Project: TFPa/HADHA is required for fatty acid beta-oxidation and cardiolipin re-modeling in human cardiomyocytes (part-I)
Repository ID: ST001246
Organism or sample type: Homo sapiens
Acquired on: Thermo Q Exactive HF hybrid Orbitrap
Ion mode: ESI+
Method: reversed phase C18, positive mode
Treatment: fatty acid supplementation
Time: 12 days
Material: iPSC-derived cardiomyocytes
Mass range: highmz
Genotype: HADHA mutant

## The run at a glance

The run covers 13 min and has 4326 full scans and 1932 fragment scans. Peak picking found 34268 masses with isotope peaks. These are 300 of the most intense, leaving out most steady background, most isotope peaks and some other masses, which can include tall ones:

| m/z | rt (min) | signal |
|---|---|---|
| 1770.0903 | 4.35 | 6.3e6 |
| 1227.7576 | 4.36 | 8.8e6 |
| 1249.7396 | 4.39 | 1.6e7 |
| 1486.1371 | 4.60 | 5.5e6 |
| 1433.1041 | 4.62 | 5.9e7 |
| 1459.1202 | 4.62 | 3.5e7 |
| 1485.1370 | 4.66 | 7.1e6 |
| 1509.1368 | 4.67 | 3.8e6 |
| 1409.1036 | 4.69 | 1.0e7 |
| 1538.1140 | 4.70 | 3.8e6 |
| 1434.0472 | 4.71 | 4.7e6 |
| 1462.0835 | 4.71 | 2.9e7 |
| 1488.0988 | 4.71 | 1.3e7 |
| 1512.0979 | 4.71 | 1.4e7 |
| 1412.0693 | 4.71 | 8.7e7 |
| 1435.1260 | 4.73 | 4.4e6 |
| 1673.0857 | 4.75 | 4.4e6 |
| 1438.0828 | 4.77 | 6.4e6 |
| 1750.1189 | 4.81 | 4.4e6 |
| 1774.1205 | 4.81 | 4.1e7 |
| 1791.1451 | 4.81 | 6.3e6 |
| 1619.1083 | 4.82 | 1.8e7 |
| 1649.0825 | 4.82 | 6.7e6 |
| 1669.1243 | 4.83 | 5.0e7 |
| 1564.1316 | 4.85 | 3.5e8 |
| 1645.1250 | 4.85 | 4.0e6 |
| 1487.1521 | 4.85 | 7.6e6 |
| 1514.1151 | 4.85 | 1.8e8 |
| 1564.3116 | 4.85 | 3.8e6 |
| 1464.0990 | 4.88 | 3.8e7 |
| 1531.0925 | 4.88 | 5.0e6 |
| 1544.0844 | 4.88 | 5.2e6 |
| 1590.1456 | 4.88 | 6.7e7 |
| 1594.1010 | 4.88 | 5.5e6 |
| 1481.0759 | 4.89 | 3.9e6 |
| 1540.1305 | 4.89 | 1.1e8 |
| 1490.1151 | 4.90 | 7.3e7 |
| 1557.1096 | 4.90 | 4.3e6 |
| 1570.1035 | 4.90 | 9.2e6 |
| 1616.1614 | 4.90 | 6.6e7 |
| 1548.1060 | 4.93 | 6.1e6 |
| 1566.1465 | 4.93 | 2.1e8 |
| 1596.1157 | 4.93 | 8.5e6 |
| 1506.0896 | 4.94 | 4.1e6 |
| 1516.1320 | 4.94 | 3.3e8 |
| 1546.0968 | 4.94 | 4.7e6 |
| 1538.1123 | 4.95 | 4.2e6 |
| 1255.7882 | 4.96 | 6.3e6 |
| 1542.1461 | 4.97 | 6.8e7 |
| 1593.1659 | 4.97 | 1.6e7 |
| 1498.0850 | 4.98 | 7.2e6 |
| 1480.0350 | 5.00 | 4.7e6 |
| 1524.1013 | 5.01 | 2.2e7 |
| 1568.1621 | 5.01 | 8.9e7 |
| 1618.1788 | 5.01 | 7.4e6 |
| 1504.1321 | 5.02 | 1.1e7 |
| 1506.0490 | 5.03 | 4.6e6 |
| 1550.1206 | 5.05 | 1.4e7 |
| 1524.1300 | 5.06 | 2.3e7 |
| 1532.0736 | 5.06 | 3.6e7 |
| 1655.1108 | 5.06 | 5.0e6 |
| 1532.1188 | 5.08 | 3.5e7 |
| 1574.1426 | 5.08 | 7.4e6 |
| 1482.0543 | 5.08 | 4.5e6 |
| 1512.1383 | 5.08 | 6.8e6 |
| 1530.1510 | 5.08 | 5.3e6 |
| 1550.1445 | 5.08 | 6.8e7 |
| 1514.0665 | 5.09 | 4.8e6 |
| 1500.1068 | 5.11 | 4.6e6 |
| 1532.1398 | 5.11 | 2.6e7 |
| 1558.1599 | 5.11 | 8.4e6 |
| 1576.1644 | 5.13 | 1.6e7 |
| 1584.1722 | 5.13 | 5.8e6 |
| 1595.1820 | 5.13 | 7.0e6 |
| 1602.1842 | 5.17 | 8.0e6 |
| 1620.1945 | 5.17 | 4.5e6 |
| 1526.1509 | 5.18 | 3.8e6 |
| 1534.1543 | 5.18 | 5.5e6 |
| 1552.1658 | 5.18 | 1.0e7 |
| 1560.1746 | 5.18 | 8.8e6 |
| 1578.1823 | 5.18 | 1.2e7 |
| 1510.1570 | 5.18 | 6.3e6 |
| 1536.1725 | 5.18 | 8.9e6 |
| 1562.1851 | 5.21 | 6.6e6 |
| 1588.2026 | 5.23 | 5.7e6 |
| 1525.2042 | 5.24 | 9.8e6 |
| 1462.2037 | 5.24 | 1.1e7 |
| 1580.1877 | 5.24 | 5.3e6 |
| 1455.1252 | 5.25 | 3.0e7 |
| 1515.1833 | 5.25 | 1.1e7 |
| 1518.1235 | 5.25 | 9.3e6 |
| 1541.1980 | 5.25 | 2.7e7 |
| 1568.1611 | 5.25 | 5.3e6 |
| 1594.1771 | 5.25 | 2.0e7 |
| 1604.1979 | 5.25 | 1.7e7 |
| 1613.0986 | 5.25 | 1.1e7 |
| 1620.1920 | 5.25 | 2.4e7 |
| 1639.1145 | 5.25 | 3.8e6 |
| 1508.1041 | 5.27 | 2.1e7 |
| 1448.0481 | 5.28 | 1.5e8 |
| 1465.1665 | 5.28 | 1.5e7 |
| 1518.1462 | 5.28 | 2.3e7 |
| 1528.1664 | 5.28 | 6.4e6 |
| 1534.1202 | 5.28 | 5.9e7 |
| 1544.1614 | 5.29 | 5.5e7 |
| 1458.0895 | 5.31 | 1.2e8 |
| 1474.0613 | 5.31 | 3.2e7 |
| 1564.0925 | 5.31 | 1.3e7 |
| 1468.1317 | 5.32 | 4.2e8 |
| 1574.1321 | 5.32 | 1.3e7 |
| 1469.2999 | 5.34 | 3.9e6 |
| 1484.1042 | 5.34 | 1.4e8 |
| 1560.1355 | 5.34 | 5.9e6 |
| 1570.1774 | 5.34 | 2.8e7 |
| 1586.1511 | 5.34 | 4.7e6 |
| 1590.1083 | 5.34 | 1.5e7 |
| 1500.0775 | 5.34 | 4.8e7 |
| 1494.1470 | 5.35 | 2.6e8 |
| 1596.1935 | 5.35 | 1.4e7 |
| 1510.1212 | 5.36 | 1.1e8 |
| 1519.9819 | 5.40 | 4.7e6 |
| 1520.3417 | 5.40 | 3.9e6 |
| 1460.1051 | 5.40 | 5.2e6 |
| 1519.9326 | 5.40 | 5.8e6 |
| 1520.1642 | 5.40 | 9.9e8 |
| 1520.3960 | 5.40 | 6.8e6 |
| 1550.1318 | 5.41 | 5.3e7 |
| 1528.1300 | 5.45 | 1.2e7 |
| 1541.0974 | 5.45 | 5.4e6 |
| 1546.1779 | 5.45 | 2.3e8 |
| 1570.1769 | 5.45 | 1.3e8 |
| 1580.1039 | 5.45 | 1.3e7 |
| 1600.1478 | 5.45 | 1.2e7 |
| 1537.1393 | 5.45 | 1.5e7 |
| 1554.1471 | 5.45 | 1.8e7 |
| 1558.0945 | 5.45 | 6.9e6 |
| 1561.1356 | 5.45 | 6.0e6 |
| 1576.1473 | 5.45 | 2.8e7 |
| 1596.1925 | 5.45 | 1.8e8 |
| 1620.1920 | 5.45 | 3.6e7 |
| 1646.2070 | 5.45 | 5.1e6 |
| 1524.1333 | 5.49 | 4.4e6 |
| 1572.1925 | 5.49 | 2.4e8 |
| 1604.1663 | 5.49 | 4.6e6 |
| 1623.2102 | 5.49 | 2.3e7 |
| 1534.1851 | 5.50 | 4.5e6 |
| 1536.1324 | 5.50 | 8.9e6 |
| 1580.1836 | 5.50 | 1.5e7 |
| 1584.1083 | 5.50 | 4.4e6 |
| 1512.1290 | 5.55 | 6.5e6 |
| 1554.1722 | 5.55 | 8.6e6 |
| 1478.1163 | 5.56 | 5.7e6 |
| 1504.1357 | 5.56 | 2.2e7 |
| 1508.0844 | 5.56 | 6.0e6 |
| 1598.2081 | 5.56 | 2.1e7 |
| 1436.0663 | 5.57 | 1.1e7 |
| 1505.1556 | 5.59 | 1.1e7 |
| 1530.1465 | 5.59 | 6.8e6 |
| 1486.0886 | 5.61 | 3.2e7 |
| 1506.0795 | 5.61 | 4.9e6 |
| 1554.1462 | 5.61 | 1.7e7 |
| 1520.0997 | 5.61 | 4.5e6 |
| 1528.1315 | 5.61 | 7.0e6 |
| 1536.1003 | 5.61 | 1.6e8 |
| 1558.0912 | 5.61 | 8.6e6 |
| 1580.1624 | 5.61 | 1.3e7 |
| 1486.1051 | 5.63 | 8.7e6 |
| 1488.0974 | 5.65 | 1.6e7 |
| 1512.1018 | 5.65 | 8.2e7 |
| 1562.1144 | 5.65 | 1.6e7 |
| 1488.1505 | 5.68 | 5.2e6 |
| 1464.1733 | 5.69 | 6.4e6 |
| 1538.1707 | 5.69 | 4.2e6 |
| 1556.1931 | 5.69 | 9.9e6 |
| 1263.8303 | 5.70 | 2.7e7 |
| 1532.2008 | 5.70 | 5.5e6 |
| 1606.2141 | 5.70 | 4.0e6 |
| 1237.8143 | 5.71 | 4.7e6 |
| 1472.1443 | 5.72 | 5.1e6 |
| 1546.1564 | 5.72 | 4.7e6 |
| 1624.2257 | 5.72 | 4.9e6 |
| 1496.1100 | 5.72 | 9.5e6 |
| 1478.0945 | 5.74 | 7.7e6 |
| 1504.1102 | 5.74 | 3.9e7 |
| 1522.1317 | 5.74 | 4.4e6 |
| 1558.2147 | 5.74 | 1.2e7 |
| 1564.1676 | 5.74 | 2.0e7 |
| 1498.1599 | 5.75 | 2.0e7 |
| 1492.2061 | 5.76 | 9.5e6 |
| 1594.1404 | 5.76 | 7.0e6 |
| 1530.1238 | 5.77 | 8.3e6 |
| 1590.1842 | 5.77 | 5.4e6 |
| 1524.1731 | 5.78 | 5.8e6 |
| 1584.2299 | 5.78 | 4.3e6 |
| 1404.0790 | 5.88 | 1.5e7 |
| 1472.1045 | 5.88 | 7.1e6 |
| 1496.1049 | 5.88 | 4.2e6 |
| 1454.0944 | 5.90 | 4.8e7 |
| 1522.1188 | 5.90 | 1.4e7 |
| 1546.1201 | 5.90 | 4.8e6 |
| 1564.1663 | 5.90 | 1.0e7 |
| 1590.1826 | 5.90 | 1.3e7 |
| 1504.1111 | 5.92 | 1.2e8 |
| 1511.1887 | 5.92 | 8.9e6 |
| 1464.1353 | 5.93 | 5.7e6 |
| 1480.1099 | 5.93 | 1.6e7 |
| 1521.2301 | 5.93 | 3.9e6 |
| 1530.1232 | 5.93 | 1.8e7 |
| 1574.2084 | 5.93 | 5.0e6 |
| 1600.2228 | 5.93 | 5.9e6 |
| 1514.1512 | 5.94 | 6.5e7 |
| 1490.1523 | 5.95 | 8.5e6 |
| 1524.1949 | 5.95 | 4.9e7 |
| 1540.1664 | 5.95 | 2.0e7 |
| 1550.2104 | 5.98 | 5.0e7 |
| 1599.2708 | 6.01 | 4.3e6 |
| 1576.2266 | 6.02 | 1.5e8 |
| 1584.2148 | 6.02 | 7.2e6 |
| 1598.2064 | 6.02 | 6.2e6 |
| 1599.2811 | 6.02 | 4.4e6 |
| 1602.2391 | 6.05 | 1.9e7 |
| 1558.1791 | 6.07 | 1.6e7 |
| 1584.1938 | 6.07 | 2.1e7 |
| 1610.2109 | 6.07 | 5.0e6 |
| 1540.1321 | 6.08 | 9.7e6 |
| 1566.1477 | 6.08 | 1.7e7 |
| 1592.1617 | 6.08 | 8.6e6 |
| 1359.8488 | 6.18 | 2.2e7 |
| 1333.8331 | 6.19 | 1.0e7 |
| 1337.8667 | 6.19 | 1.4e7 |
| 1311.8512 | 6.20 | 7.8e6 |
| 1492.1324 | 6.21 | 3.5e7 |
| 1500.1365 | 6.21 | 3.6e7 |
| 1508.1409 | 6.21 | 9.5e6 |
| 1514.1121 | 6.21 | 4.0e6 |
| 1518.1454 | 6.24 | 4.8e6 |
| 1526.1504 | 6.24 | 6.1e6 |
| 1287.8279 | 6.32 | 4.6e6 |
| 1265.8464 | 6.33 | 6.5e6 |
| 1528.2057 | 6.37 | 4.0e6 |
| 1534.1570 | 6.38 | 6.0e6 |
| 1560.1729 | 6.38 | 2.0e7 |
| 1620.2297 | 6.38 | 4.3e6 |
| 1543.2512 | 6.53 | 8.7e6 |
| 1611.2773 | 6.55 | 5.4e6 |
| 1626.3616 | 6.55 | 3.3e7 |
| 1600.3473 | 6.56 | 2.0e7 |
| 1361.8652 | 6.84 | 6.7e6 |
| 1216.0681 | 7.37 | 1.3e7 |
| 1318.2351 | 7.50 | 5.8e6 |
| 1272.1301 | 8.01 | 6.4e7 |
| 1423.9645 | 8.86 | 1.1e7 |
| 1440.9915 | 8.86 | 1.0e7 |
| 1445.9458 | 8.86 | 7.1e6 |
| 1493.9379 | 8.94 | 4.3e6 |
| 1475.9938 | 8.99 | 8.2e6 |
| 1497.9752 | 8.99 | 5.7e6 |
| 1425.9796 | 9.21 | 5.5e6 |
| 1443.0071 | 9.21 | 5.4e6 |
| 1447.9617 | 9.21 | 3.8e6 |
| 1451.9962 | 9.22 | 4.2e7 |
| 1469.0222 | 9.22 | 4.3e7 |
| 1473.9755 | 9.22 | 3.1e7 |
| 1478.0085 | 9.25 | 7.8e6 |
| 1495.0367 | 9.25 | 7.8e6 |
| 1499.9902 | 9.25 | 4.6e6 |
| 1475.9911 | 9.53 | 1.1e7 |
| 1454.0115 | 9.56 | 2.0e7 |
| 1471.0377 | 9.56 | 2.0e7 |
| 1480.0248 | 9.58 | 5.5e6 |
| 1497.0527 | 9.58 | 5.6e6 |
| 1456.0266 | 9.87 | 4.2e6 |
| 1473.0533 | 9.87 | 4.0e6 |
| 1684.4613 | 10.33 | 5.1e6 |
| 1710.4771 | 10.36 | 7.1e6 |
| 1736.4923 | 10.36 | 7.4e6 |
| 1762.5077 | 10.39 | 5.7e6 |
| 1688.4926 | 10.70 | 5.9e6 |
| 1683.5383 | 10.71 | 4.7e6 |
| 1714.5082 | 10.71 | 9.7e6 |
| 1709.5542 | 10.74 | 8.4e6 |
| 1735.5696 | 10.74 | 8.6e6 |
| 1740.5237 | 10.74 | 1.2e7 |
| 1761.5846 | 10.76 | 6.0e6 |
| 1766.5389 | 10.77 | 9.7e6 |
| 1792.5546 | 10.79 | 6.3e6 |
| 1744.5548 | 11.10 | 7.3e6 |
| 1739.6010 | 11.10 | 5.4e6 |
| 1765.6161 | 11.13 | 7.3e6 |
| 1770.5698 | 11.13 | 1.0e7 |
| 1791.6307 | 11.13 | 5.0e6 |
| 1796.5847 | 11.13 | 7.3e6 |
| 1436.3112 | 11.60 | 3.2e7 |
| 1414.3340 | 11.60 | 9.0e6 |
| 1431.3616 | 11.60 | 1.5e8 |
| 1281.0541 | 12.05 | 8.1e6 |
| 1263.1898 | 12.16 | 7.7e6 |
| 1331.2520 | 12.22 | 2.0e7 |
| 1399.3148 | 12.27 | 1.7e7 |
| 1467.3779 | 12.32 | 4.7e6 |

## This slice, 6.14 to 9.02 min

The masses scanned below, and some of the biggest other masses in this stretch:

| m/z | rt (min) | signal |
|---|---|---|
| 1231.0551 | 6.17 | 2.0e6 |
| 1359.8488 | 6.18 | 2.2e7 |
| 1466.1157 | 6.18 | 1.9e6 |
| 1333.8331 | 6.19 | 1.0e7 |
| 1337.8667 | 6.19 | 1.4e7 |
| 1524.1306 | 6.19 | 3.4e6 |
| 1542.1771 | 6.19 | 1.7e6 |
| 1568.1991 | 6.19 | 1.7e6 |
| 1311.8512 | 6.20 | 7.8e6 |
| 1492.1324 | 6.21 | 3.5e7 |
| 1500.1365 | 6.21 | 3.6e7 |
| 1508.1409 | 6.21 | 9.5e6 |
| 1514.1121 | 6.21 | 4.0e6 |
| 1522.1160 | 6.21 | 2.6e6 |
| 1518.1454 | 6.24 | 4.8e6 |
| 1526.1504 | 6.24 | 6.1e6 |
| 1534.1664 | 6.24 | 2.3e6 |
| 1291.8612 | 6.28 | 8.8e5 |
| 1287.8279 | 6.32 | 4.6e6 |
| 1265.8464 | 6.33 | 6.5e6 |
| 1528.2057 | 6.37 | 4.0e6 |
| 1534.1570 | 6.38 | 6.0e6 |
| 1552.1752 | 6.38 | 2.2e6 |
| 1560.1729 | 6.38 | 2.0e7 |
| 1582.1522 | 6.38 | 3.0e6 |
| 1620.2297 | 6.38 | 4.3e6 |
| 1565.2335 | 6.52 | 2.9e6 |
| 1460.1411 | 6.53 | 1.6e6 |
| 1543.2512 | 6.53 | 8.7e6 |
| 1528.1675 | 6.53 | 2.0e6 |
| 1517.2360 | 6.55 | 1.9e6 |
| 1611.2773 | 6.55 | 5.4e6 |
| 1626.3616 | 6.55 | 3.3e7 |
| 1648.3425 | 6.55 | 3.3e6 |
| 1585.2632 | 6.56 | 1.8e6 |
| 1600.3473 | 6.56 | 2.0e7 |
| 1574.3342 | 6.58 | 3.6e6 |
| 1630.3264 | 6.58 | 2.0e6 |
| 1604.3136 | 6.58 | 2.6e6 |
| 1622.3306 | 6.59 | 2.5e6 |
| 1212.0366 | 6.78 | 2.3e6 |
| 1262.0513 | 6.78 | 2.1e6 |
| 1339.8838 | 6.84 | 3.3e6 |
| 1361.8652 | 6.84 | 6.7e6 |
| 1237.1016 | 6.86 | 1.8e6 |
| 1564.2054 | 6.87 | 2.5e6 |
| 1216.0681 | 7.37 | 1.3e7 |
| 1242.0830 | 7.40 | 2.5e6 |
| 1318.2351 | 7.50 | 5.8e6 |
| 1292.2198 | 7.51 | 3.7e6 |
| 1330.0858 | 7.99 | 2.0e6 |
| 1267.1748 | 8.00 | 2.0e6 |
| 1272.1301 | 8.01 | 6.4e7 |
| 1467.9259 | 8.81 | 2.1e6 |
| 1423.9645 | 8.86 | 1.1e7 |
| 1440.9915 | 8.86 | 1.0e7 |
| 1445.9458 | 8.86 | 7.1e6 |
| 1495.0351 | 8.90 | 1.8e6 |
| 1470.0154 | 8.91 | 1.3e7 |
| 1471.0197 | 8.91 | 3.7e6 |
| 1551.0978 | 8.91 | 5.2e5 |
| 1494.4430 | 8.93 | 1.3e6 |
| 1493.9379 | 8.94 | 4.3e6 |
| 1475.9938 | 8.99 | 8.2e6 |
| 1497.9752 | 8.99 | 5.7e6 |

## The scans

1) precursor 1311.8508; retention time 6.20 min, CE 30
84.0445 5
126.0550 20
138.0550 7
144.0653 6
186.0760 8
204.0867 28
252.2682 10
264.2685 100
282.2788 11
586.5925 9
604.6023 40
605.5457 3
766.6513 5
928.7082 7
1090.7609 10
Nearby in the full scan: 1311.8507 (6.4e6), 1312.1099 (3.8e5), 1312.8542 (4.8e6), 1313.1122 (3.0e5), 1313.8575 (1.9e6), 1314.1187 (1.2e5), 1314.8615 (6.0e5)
Tentatively GA1 d18:1/22:0, CCCCCCCCCCCCCC=CC(O)C(COC1OC(CO)C(OC2OC(CO)C(OC3OC(CO)C(O)C(OC4OC(CO)C(O)C(O)C4O)C3NC(C)=O)C(O)C2O)C(O)C1O)NC(=O)CCCCCCCCCCCCCCCCCCCCC or a related isomer (C66H122N2O23, [M+H]+). Confidence 0.53. Class: Sphingolipids.
Assigned peaks: 84.0445 = C4H6NO+; 126.0550 = C6H8NO2+; 138.0550 = C7H8NO2+; 144.0653 = C6H10NO3+; 186.0760 = C8H12NO4+; 204.0867 = C8H14NO5+; 252.2682 = C17H34N+; 264.2685 = C18H34N+; 282.2788 = C18H36NO+; 928.7082 = C52H98NO12+; 1090.7609 = C58H108NO17+

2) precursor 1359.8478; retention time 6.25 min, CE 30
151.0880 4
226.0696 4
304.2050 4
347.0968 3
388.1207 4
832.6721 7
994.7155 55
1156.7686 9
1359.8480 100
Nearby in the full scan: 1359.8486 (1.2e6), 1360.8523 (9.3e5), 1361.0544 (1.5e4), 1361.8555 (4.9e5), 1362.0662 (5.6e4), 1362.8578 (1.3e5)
Tentatively CCCCCCCCC=CCCCCCCCCCCCCCC(=O)NC(COC1OC(CO)C(OC2OC(CO)C(O)C(OC3OC(CO)C(O)C(OC4OC(CO)C(O)C(O)C4O)C3NC(C)=O)C2O)C(O)C1O)C(O)C=CCCCCCCCCCCCCC or a related isomer (C68H124N2O23, [M+Na]+). Confidence 0.51. Class: Sphingolipids.
Assigned peaks: 226.0696 = C8H13NNaO5+; 304.2050 = C22H26N+; 347.0968 = C14H19O10+; 388.1207 = C14H23NNaO10+; 1156.7686 = C60H111NNaO18+; 1359.8480 = precursor

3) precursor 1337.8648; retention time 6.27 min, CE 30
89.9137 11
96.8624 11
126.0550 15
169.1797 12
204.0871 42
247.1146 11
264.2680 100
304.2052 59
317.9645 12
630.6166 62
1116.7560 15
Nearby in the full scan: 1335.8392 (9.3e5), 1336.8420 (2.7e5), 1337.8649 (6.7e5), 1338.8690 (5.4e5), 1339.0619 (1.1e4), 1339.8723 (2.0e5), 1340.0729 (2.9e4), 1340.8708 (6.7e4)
Appears at about the same time as scan 2, and together they fit one molecule, C68H124N2O23, as [M+Na]+ there and [M+H]+ here. Tentatively GA1 d18:1/24:1, CCCCCCCCC=CCCCCCCCCCCCCCC(=O)NC(COC1OC(CO)C(OC2OC(CO)C(OC3OC(CO)C(O)C(OC4OC(CO)C(O)C(O)C4O)C3NC(C)=O)C(O)C2O)C(O)C1O)C(O)C=CCCCCCCCCCCCCC or a related isomer (C68H124N2O23, [M+H]+). Confidence 0.52. Class: Sphingolipids.
Assigned peaks: 126.0550 = C6H8NO2+; 204.0871 = C8H14NO5+; 264.2680 = C18H34N+; 304.2052 = C22H26N+; 1116.7560 = C56H110NO20+

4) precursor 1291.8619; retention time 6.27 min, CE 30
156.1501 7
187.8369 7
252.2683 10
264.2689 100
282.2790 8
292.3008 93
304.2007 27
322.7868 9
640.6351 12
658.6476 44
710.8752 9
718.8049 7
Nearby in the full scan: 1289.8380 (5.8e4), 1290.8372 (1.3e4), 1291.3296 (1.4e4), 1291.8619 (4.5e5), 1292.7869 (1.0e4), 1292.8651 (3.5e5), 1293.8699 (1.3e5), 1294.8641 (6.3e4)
Tentatively GM3 d18:1/26:1, CCCCCCCCC=CCCCCCCCCCCCCCCCC(=O)NC(COC1OC(CO)C(OC2OC(CO)C(O)C(OC3(C(=O)O)CC(O)C(NC(C)=O)C(C(O)C(O)CO)O3)C2O)C(O)C1O)C(O)C=CCCCCCCCCCCCCC or a related isomer (C67H122N2O21, [M+H]+). Confidence 0.52. Class: Sphingolipids.
Assigned peaks: 252.2683 = C17H34N+; 264.2689 = C18H34N+; 282.2790 = C18H36NO+; 292.3008 = C20H38N+

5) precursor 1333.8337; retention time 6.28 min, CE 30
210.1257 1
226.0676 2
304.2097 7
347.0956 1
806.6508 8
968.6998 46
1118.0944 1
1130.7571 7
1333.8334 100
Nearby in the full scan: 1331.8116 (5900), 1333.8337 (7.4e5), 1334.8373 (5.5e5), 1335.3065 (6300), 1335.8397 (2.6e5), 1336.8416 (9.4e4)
Appears at about the same time as scan 1, and together they fit one molecule, C66H122N2O23, as [M+H]+ there and [M+Na]+ here. Without that clue: Tentatively CCCCCCCCCCCCCC=CC(O)C(COC1OC(CO)C(OC2OC(CO)C(O)C(OC3OC(CO)C(O)C(OC4OC(CO)C(O)C(O)C4O)C3NC(C)=O)C2O)C(O)C1O)NC(=O)CCCCCCCCCCCCCCCCCCCCC or a related isomer (C66H122N2O23, [M+Na]+). Confidence 0.52. Class: Sphingolipids.
Assigned peaks: 226.0676 = C8H13NNaO5+; 1333.8334 = precursor

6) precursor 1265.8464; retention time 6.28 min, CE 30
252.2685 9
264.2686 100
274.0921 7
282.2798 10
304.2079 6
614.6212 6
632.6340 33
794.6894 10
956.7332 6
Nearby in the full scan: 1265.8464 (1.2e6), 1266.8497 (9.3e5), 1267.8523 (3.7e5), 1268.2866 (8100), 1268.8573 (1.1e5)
Tentatively GM3 d18:1/24:0, CCCCCCCCCCCCCC=CC(O)C(COC1OC(CO)C(OC2OC(CO)C(O)C(OC3(C(=O)O)CC(O)C(NC(C)=O)C(C(O)C(O)CO)O3)C2O)C(O)C1O)NC(=O)CCCCCCCCCCCCCCCCCCCCCCC or a related isomer (C65H120N2O21, [M+H]+). Confidence 0.64. Class: Sphingolipids.
Assigned peaks: 252.2685 = C17H34N+; 264.2686 = C18H34N+; 274.0921 = C11H16NO7+; 282.2798 = C18H36NO+

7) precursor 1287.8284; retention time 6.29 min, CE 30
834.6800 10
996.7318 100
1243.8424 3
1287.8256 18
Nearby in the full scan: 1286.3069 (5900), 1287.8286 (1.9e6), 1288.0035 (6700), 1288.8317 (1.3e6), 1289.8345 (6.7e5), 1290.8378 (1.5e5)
Appears at about the same time as scan 6, and the two masses fit one molecule, C65H120N2O21, as [M+H]+ there and [M+Na]+ here. That would make the ion C65H120N2NaO21+.
Candidates for C65H120N2O21 [M+Na]+, with the chance of each: GM3 d18:1/24:0, CCCCCCCCCCCCCC=CC(O)C(COC1OC(CO)C(OC2OC(CO)C(O)C(OC3(C(=O)O)CC(O)C(NC(C)=O)C(C(O)C(O)CO)O3)C2O)C(O)C1O)NC(=O)CCCCCCCCCCCCCCCCCCCCCCC: 14%; CCCCCCCCCCCCCCCCCCCCCC=CC(O)C(COC1OC(CO)C(OC2OC(CO)C(O)C(OC3(C(=O)O)CC(O)C(NC(C)=O)C(C(O)C(O)CO)O3)C2O)C(O)C1O)NC(=O)CCCCCCCCCCCCCCC: 5%; CCCCCCCCCCCCCCCCCCCC=CC(O)C(COC1OC(CO)C(OC2OC(CO)C(O)C(OC3(C(=O)O)CC(O)C(NC(C)=O)C(C(O)C(O)CO)O3)C2O)C(O)C1O)NC(=O)CCCCCCCCCCCCCCCCC: 4%; GM3 d20:1/22:0, CCCCCCCCCCCCCCCC=CC(O)C(COC1OC(CO)C(OC2OC(CO)C(O)C(OC3(C(=O)O)CC(O)C(NC(C)=O)C(C(O)C(O)CO)O3)C2O)C(O)C1O)NC(=O)CCCCCCCCCCCCCCCCCCCCC: 3%; other: 74%

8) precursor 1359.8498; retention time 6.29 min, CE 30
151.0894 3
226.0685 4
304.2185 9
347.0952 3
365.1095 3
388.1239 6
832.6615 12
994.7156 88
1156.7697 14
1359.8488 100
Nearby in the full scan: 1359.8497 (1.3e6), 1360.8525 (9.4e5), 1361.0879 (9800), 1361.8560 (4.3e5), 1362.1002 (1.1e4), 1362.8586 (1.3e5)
Tentatively CCCCCCCCC=CCCCCCCCCCCCCCC(=O)NC(COC1OC(CO)C(OC2OC(CO)C(O)C(OC3OC(CO)C(O)C(OC4OC(CO)C(O)C(O)C4O)C3NC(C)=O)C2O)C(O)C1O)C(O)C=CCCCCCCCCCCCCC or a related isomer (C68H124N2O23, [M+Na]+). Confidence 0.51. Class: Sphingolipids.
Assigned peaks: 226.0685 = C8H13NNaO5+; 388.1239 = C16H22NO10+; 1156.7697 = C60H111NNaO18+; 1359.8488 = precursor

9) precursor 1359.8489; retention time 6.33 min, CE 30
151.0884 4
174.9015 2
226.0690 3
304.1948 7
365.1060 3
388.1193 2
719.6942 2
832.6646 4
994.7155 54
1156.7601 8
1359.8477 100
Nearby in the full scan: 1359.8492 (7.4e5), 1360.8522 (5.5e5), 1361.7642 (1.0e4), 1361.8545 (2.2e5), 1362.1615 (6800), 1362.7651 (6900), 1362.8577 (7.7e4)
Tentatively CCCCCCCCC=CCCCCCCCCCCCCCC(=O)NC(COC1OC(CO)C(OC2OC(CO)C(O)C(OC3OC(CO)C(O)C(OC4OC(CO)C(O)C(O)C4O)C3NC(C)=O)C2O)C(O)C1O)C(O)C=CCCCCCCCCCCCCC or a related isomer (C68H124N2O23, [M+Na]+). Confidence 0.51. Class: Sphingolipids.
Assigned peaks: 226.0690 = C8H13NNaO5+; 304.1948 = C21H24N2+•; 388.1193 = C23H18NO5+; 1156.7601 = C58H110NO21+; 1359.8477 = precursor

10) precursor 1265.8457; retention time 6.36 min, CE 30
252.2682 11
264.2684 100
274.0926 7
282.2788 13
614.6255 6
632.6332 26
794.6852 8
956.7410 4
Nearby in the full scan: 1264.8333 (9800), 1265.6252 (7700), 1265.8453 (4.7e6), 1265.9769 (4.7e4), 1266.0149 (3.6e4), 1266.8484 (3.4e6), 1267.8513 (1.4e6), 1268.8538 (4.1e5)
Tentatively GM3 d18:1/24:0, CCCCCCCCCCCCCC=CC(O)C(COC1OC(CO)C(OC2OC(CO)C(O)C(OC3(C(=O)O)CC(O)C(NC(C)=O)C(C(O)C(O)CO)O3)C2O)C(O)C1O)NC(=O)CCCCCCCCCCCCCCCCCCCCCCC or a related isomer (C65H120N2O21, [M+H]+). Confidence 0.64. Class: Sphingolipids.
Assigned peaks: 252.2682 = C17H34N+; 264.2684 = C18H34N+; 274.0926 = C11H16NO7+; 282.2788 = C18H36NO+; 794.6852 = C48H92NO7+

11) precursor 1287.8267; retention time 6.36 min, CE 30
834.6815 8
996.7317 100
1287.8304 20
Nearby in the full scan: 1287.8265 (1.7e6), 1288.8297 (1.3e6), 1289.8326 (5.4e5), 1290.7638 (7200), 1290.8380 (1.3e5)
Appears at about the same time as scan 6, and the two masses fit one molecule, C65H120N2O21, as [M+H]+ there and [M+Na]+ here. That would make the ion C65H120N2NaO21+.
Candidates for C65H120N2O21 [M+Na]+, with the chance of each: GM3 d18:1/24:0, CCCCCCCCCCCCCC=CC(O)C(COC1OC(CO)C(OC2OC(CO)C(O)C(OC3(C(=O)O)CC(O)C(NC(C)=O)C(C(O)C(O)CO)O3)C2O)C(O)C1O)NC(=O)CCCCCCCCCCCCCCCCCCCCCCC: 14%; CCCCCCCCCCCCCCCCCCCCCC=CC(O)C(COC1OC(CO)C(OC2OC(CO)C(O)C(OC3(C(=O)O)CC(O)C(NC(C)=O)C(C(O)C(O)CO)O3)C2O)C(O)C1O)NC(=O)CCCCCCCCCCCCCCC: 5%; CCCCCCCCCCCCCCCCCCCC=CC(O)C(COC1OC(CO)C(OC2OC(CO)C(O)C(OC3(C(=O)O)CC(O)C(NC(C)=O)C(C(O)C(O)CO)O3)C2O)C(O)C1O)NC(=O)CCCCCCCCCCCCCCCCC: 4%; GM3 d20:1/22:0, CCCCCCCCCCCCCCCC=CC(O)C(COC1OC(CO)C(OC2OC(CO)C(O)C(OC3(C(=O)O)CC(O)C(NC(C)=O)C(C(O)C(O)CO)O3)C2O)C(O)C1O)NC(=O)CCCCCCCCCCCCCCCCCCCCC: 3%; other: 74%

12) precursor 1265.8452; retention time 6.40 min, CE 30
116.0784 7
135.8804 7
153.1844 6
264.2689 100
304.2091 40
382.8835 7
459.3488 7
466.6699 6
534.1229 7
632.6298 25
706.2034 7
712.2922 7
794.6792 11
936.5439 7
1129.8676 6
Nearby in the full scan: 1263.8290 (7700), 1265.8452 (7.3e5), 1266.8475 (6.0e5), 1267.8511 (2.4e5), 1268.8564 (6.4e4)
Ion C65H121N2O21+, likely [M+H]+ of C65H120N2O21; structure open. Confidence 0.81. Class: Sphingolipids.
Assigned peaks: 264.2689 = C18H34N+; 794.6792 = C52H90O5+•
Candidates for C65H120N2O21 [M+H]+, with the chance of each: GM3 d18:1/24:0, CCCCCCCCCCCCCC=CC(O)C(COC1OC(CO)C(OC2OC(CO)C(O)C(OC3(C(=O)O)CC(O)C(NC(C)=O)C(C(O)C(O)CO)O3)C2O)C(O)C1O)NC(=O)CCCCCCCCCCCCCCCCCCCCCCC: 47%; GM3 d20:1/22:0, CCCCCCCCCCCCCCCC=CC(O)C(COC1OC(CO)C(OC2OC(CO)C(O)C(OC3(C(=O)O)CC(O)C(NC(C)=O)C(C(O)C(O)CO)O3)C2O)C(O)C1O)NC(=O)CCCCCCCCCCCCCCCCCCCCC: 10%; other: 43%

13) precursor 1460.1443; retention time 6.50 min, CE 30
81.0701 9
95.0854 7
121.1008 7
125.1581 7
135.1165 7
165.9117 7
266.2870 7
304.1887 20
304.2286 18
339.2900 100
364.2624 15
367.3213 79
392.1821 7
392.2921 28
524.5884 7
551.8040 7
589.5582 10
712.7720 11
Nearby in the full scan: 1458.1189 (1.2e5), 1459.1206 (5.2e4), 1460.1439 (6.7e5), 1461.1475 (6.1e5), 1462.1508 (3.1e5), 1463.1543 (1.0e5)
By mass alone: 135.1165 C10H15+, 121.1008 C9H13+, 95.0854 C7H11+, 81.0701 C6H9+.

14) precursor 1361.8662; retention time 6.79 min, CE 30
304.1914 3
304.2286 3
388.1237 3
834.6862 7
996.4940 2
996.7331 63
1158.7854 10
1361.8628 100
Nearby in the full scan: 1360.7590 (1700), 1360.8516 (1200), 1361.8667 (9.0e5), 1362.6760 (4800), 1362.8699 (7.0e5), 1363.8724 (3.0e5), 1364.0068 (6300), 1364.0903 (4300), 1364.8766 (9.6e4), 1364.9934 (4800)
Ion C68H126N2NaO23+, likely [M+Na]+ of C68H126N2O23; structure open. Confidence 0.85.
Assigned peaks: 304.1914 = C18H26NO3+; 388.1237 = C16H22NO10+; 1158.7854 = C60H113NNaO18+; 1361.8628 = precursor
Candidates for C68H126N2O23 [M+Na]+, with the chance of each: iGb4Cer d18:1/24:0, CCCCCCCCCCCCCC=CC(O)C(COC1OC(CO)C(OC2OC(CO)C(O)C(OC3OC(CO)C(O)C(OC4OC(CO)C(O)C(O)C4NC(C)=O)C3O)C2O)C(O)C1O)NC(=O)CCCCCCCCCCCCCCCCCCCCCCC: 5%; Gb4Cer d18:1/24:0, CCCCCCCCCCCCCC=CC(O)C(COC1OC(CO)C(OC2OC(CO)C(OC3OC(CO)C(O)C(OC4OC(CO)C(O)C(O)C4NC(C)=O)C3O)C(O)C2O)C(O)C1O)NC(=O)CCCCCCCCCCCCCCCCCCCCCCC: 5%; other: 90%

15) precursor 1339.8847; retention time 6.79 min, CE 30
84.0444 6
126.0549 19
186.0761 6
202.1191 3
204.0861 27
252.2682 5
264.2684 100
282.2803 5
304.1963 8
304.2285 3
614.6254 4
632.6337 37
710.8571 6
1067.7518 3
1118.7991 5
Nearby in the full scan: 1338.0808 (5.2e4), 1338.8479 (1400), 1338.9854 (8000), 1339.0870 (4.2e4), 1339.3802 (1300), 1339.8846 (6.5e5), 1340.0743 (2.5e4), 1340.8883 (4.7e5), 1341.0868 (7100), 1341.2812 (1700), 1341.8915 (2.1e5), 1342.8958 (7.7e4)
Comes out with scan 14, and the two masses fit one molecule, C68H126N2O23, as [M+Na]+ there and [M+H]+ here. So this ion is probably C68H127N2O23+.
Assigned peaks: 84.0444 = C4H6NO+; 126.0549 = C6H8NO2+; 186.0761 = C8H12NO4+; 204.0861 = C8H14NO5+; 252.2682 = C17H34N+; 264.2684 = C18H34N+; 282.2803 = C18H36NO+
Candidates for C68H126N2O23 [M+H]+, with the chance of each: Gb4Cer d18:1/24:0, CCCCCCCCCCCCCC=CC(O)C(COC1OC(CO)C(OC2OC(CO)C(OC3OC(CO)C(O)C(OC4OC(CO)C(O)C(O)C4NC(C)=O)C3O)C(O)C2O)C(O)C1O)NC(=O)CCCCCCCCCCCCCCCCCCCCCCC: 9%; GA1 d18:1/24:0, CCCCCCCCCCCCCC=CC(O)C(COC1OC(CO)C(OC2OC(CO)C(OC3OC(CO)C(O)C(OC4OC(CO)C(O)C(O)C4O)C3NC(C)=O)C(O)C2O)C(O)C1O)NC(=O)CCCCCCCCCCCCCCCCCCCCCCC: 3%; other: 88%

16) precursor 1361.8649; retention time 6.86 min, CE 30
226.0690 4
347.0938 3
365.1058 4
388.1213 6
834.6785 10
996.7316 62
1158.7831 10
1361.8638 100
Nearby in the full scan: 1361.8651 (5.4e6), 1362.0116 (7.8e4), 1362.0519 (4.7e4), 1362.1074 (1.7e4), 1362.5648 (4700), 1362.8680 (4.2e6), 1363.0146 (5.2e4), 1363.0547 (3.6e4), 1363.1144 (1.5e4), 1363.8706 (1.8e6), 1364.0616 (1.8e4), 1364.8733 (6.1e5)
Ion C68H126N2NaO23+, likely [M+Na]+ of C68H126N2O23; structure open. Confidence 0.86.
Assigned peaks: 226.0690 = C8H13NNaO5+; 388.1213 = C14H23NNaO10+; 1158.7831 = C60H113NNaO18+; 1361.8638 = precursor
Candidates for C68H126N2O23 [M+Na]+, with the chance of each: iGb4Cer d18:1/24:0, CCCCCCCCCCCCCC=CC(O)C(COC1OC(CO)C(OC2OC(CO)C(O)C(OC3OC(CO)C(O)C(OC4OC(CO)C(O)C(O)C4NC(C)=O)C3O)C2O)C(O)C1O)NC(=O)CCCCCCCCCCCCCCCCCCCCCCC: 5%; Gb4Cer d18:1/24:0, CCCCCCCCCCCCCC=CC(O)C(COC1OC(CO)C(OC2OC(CO)C(OC3OC(CO)C(O)C(OC4OC(CO)C(O)C(O)C4NC(C)=O)C3O)C(O)C2O)C(O)C1O)NC(=O)CCCCCCCCCCCCCCCCCCCCCCC: 5%; other: 90%

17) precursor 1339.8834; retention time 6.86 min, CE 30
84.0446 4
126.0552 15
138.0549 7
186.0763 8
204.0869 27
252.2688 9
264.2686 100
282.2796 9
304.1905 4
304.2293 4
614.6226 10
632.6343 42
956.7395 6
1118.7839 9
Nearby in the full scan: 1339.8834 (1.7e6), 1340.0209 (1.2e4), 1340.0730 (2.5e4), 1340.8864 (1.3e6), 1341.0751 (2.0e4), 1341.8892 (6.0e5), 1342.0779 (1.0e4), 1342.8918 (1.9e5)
Appears at about the same time as scan 14, and together they fit one molecule, C68H126N2O23, as [M+Na]+ there and [M+H]+ here. That would make the ion C68H127N2O23+.
Assigned peaks: 126.0552 = C6H8NO2+; 138.0549 = C7H8NO2+; 186.0763 = C8H12NO4+; 204.0869 = C8H14NO5+; 252.2688 = C17H34N+; 264.2686 = C18H34N+; 282.2796 = C18H36NO+; 956.7395 = C54H102NO12+
Candidates for C68H126N2O23 [M+H]+, with the chance of each: Gb4Cer d18:1/24:0, CCCCCCCCCCCCCC=CC(O)C(COC1OC(CO)C(OC2OC(CO)C(OC3OC(CO)C(O)C(OC4OC(CO)C(O)C(O)C4NC(C)=O)C3O)C(O)C2O)C(O)C1O)NC(=O)CCCCCCCCCCCCCCCCCCCCCCC: 9%; GA1 d18:1/24:0, CCCCCCCCCCCCCC=CC(O)C(COC1OC(CO)C(OC2OC(CO)C(OC3OC(CO)C(O)C(OC4OC(CO)C(O)C(O)C4O)C3NC(C)=O)C(O)C2O)C(O)C1O)NC(=O)CCCCCCCCCCCCCCCCCCCCCCC: 3%; other: 88%

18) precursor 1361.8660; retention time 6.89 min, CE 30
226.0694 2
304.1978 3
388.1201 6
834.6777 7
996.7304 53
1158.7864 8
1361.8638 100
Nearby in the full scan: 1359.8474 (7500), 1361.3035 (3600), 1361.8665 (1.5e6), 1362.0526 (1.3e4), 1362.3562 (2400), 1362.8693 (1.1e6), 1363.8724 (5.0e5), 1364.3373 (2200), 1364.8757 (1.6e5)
Ion C68H126N2NaO23+, likely [M+Na]+ of C68H126N2O23; structure open. Confidence 0.86.
Assigned peaks: 388.1201 = C14H23NNaO10+; 1361.8638 = precursor
Candidates for C68H126N2O23 [M+Na]+, with the chance of each: iGb4Cer d18:1/24:0, CCCCCCCCCCCCCC=CC(O)C(COC1OC(CO)C(OC2OC(CO)C(O)C(OC3OC(CO)C(O)C(OC4OC(CO)C(O)C(O)C4NC(C)=O)C3O)C2O)C(O)C1O)NC(=O)CCCCCCCCCCCCCCCCCCCCCCC: 5%; Gb4Cer d18:1/24:0, CCCCCCCCCCCCCC=CC(O)C(COC1OC(CO)C(OC2OC(CO)C(OC3OC(CO)C(O)C(OC4OC(CO)C(O)C(O)C4NC(C)=O)C3O)C(O)C2O)C(O)C1O)NC(=O)CCCCCCCCCCCCCCCCCCCCCCC: 5%; other: 90%

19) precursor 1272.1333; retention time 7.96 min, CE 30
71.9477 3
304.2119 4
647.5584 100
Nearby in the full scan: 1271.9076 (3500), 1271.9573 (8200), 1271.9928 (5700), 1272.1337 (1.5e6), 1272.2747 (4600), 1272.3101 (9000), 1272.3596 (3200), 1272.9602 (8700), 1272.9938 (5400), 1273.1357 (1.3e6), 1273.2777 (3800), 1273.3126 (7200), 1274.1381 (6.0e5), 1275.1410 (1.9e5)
Tentative composition C78H152NaO10+. Some main peaks are unassigned, so the spectrum may be mixed.

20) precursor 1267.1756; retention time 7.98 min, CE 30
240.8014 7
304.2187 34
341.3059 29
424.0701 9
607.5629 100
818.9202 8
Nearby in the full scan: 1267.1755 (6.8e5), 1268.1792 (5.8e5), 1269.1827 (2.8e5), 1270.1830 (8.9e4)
Tentative composition C78H156NO10+. Another ion of the same compound would help confirm this. Some main peaks are unassigned, so the spectrum may be mixed.

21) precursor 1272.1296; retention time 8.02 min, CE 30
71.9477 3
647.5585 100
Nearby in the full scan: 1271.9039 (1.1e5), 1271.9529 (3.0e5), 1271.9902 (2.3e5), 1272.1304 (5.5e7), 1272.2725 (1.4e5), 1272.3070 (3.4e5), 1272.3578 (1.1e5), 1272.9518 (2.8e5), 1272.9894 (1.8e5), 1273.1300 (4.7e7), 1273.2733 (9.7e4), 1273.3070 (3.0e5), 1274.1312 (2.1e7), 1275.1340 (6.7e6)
Tentative composition C78H152NaO10+. This scan alone may not settle the call. Some main peaks are unassigned, so the spectrum may be mixed.

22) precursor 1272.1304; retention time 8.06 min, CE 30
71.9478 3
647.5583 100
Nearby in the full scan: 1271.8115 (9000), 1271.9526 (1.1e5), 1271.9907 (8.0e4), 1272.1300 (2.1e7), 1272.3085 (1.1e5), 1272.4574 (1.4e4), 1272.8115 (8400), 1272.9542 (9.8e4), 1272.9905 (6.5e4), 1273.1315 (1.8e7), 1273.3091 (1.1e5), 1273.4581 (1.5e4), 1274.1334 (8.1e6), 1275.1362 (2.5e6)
Tentative composition C78H152NaO10+. This scan alone may not settle the call. Some main peaks are unassigned, so the spectrum may be mixed.

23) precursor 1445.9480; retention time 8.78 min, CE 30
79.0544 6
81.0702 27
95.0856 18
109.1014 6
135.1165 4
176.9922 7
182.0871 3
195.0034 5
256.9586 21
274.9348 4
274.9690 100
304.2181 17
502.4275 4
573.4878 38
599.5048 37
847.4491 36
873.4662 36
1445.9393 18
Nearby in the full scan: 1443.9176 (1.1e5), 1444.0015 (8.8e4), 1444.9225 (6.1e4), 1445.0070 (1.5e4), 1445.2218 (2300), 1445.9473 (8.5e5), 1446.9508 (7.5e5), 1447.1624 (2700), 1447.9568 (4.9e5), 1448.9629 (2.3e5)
Ion C79H140NaO17P2+, likely [M+Na]+ of C79H140O17P2; structure open. Confidence 0.70. Class: Glycerophospholipids.
Assigned peaks: 79.0544 = C6H7+; 81.0702 = C6H9+; 95.0856 = C7H11+; 109.1014 = C8H13+; 176.9922 = C3H7NaO5P+; 195.0034 = C3H9NaO6P+; 256.9586 = C3H8NaO8P2+; 274.9690 = C3H10NaO9P2+; 304.2181 = C23H28+•; 1445.9393 = precursor

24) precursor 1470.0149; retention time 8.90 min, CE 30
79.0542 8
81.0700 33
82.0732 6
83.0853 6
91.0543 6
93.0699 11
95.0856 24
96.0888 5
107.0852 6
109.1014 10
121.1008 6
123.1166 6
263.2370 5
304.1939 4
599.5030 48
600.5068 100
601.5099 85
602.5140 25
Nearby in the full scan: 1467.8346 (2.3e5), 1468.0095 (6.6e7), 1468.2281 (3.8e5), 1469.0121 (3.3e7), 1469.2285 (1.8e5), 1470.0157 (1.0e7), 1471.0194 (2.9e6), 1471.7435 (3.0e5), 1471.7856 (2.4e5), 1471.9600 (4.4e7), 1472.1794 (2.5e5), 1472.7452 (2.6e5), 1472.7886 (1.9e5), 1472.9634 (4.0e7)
By mass alone: 123.1166 C9H15+, 121.1008 C9H13+, 109.1014 C8H13+, 107.0852 C8H11+, 95.0856 C7H11+, 93.0699 C7H9+, 91.0543 C7H7+, 83.0853 C6H11+, 81.0700 C6H9+, 79.0542 C6H7+.

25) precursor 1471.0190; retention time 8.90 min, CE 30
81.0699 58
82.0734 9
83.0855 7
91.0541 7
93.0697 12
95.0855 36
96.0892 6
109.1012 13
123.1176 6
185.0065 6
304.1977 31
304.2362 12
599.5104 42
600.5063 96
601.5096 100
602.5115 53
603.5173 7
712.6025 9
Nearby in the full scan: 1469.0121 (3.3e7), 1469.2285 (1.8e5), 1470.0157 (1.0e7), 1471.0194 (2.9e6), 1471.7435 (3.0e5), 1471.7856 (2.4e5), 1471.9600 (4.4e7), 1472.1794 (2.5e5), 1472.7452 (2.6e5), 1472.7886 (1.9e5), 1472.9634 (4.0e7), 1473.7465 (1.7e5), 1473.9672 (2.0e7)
By mass alone: 123.1176 C9H15+, 109.1012 C8H13+, 95.0855 C7H11+, 93.0697 C7H9+, 91.0541 C7H7+, 83.0855 C6H11+, 81.0699 C6H9+.

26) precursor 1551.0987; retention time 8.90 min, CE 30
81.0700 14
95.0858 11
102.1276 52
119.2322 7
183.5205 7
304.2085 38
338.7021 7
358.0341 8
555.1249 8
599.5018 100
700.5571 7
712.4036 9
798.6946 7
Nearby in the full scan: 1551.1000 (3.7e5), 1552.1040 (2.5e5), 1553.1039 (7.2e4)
Tentative composition C87H158NO17P2+. This scan alone may not settle the call. Confidence 0.69.
Assigned peaks: 81.0700 = C6H9+; 95.0858 = C7H11+

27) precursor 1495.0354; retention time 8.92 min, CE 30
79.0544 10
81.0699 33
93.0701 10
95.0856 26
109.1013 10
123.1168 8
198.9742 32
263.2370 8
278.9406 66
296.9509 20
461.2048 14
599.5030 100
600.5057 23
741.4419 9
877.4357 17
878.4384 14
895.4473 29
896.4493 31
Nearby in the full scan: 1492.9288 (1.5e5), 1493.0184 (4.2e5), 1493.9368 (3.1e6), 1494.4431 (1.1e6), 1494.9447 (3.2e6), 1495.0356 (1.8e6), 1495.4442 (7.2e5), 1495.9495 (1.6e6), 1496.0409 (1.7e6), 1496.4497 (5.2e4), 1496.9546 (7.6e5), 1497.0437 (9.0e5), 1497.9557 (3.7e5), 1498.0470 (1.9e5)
Tentative composition C83H148NO17P2+. What was isolated is the M+2 isotope of that ion. The spectrum may be mixed.

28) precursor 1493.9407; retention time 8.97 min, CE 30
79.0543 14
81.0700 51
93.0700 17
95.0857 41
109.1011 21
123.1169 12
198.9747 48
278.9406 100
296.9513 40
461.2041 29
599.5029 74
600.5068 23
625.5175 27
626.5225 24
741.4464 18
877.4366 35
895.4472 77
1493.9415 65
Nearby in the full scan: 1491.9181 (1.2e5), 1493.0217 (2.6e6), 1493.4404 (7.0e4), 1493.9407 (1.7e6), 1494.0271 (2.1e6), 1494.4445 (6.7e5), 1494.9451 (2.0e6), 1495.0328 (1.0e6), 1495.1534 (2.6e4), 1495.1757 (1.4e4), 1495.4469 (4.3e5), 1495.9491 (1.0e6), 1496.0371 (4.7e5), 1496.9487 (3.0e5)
By mass alone: 123.1169 C9H15+, 109.1011 C8H13+, 95.0857 C7H11+, 93.0700 C7H9+, 81.0700 C6H9+, 79.0543 C6H7+. The spectrum may be mixed.

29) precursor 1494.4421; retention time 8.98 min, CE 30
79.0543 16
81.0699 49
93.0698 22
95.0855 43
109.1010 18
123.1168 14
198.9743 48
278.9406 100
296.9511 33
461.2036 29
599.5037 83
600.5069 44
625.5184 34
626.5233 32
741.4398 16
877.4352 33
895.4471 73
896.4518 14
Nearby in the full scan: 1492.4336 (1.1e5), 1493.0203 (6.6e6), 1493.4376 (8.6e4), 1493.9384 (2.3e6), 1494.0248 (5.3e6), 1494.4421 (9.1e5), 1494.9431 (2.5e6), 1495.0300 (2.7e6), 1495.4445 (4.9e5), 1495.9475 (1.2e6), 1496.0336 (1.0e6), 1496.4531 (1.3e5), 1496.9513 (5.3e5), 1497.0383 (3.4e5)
By mass alone: 123.1168 C9H15+, 109.1010 C8H13+, 95.0855 C7H11+, 93.0698 C7H9+, 81.0699 C6H9+, 79.0543 C6H7+. The spectrum may be mixed.

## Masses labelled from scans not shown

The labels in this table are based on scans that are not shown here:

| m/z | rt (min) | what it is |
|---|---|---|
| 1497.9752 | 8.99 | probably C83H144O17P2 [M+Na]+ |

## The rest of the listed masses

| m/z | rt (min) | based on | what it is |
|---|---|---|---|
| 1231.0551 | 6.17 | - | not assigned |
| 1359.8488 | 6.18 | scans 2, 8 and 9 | tentatively CCCCCCCCC=CCCCCCCCCCCCCCC(=O)NC(COC1OC(CO)C(OC2OC(CO)C(O)C(OC3OC(CO)C(O)C(OC4OC(CO)C(O)C(O)C4O)C3NC(C)=O)C2O)C(O)C1O)C(O)C=CCCCCCCCCCCCCC or an isomer, C68H124N2O23 [M+Na]+ |
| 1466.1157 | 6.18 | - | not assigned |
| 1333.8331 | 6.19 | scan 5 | tentatively CCCCCCCCCCCCCC=CC(O)C(COC1OC(CO)C(OC2OC(CO)C(O)C(OC3OC(CO)C(O)C(OC4OC(CO)C(O)C(O)C4O)C3NC(C)=O)C2O)C(O)C1O)NC(=O)CCCCCCCCCCCCCCCCCCCCC or an isomer, C66H122N2O23 [M+Na]+ |
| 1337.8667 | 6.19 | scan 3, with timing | probably [M+H]+ of the molecule that gives 1359.8488 (C68H124N2O23) |
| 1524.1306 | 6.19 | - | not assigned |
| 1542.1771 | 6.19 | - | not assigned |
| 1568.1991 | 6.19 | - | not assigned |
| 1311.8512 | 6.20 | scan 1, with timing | probably [M+H]+ of the molecule that gives 1333.8331 (C66H122N2O23) |
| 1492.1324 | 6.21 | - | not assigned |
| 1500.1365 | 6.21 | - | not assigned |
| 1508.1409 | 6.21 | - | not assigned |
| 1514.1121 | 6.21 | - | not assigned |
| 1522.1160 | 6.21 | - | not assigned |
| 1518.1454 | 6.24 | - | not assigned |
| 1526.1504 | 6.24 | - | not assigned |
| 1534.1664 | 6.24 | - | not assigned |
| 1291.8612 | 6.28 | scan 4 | tentatively GM3 d18:1/26:1 or an isomer, C67H122N2O21 [M+H]+ |
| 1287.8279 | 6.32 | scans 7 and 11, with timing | probably [M+Na]+ of the molecule that gives 1265.8464 (tentatively GM3 d18:1/24:0 or an isomer) |
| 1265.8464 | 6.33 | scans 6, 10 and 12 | tentatively GM3 d18:1/24:0 or an isomer, C65H120N2O21 [M+H]+ |
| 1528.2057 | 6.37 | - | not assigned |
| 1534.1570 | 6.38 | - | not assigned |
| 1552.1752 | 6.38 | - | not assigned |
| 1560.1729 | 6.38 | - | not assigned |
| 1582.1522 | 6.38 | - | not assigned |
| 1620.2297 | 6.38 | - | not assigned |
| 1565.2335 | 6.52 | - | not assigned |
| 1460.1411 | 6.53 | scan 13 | not assigned |
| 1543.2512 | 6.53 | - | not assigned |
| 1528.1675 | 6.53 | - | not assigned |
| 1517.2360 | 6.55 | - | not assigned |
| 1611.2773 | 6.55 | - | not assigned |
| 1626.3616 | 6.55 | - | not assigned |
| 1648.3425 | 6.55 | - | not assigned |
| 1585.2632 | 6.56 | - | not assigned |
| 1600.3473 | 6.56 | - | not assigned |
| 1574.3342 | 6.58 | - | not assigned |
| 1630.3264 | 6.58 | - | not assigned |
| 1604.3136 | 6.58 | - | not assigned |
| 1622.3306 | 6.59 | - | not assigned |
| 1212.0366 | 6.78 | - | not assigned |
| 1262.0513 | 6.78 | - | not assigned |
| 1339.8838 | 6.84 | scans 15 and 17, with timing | probably [M+H]+ of the molecule that gives 1361.8652 (C68H126N2O23) |
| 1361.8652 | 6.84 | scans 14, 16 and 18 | probably C68H126N2O23 [M+Na]+ |
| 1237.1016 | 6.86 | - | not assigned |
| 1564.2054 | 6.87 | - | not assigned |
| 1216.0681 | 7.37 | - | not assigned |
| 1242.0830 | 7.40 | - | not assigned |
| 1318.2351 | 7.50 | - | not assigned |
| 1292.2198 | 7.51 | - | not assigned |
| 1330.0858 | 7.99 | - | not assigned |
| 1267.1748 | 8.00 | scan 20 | tentatively C78H156NO10+ (the spectrum may be mixed) |
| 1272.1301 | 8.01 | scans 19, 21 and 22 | tentatively C78H152NaO10+ (the spectrum may be mixed) |
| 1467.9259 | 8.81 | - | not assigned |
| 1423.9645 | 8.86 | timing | probably [M+H]+ of the molecule that gives 1445.9458 (C79H140O17P2) |
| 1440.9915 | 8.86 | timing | probably [M+NH4]+ of the molecule that gives 1445.9458 (C79H140O17P2) |
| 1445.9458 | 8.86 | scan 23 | probably C79H140O17P2 [M+Na]+ |
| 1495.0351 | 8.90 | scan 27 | perhaps an isotope peak of C83H148NO17P2+ |
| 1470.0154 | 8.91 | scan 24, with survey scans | probably an isotope peak of 1467.0065 |
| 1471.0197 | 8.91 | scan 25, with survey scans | probably an isotope peak of 1467.0065 |
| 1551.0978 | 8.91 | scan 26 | tentatively C87H158NO17P2+ |
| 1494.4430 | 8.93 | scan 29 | not assigned |
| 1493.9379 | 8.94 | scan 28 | not assigned |
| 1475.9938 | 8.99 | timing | probably [M+H]+ of the molecule that gives 1497.9752 (C83H144O17P2) |

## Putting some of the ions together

- At 6.18 min, 2 masses probably come from one molecule, tentatively CCCCCCCCC=CCCCCCCCCCCCCCC(=O)NC(COC1OC(CO)C(OC2OC(CO)C(O)C(OC3OC(CO)C(O)C(OC4OC(CO)C(O)C(O)C4O)C3NC(C)=O)C2O)C(O)C1O)C(O)C=CCCCCCCCCCCCCC or an isomer (C68H124N2O23): 1359.8488 [M+Na]+ and 1337.8667 [M+H]+.
- At 6.19 min, 2 masses probably come from one molecule, tentatively CCCCCCCCCCCCCC=CC(O)C(COC1OC(CO)C(OC2OC(CO)C(O)C(OC3OC(CO)C(O)C(OC4OC(CO)C(O)C(O)C4O)C3NC(C)=O)C2O)C(O)C1O)NC(=O)CCCCCCCCCCCCCCCCCCCCC or an isomer (C66H122N2O23): 1333.8331 [M+Na]+ and 1311.8512 [M+H]+.
- At 6.33 min, 2 masses probably come from one molecule, tentatively GM3 d18:1/24:0 or an isomer (C65H120N2O21): 1265.8464 [M+H]+ and 1287.8279 [M+Na]+.
- At 6.84 min, 2 masses probably come from one molecule, C68H126N2O23: 1361.8652 [M+Na]+ and 1339.8838 [M+H]+.
- At 8.86 min, 3 masses probably come from one molecule, C79H140O17P2: 1445.9458 [M+Na]+, 1423.9645 [M+H]+ and 1440.9915 [M+NH4]+.
- At 8.99 min, 2 masses probably come from one molecule, C83H144O17P2: 1497.9752 [M+Na]+ and 1475.9938 [M+H]+.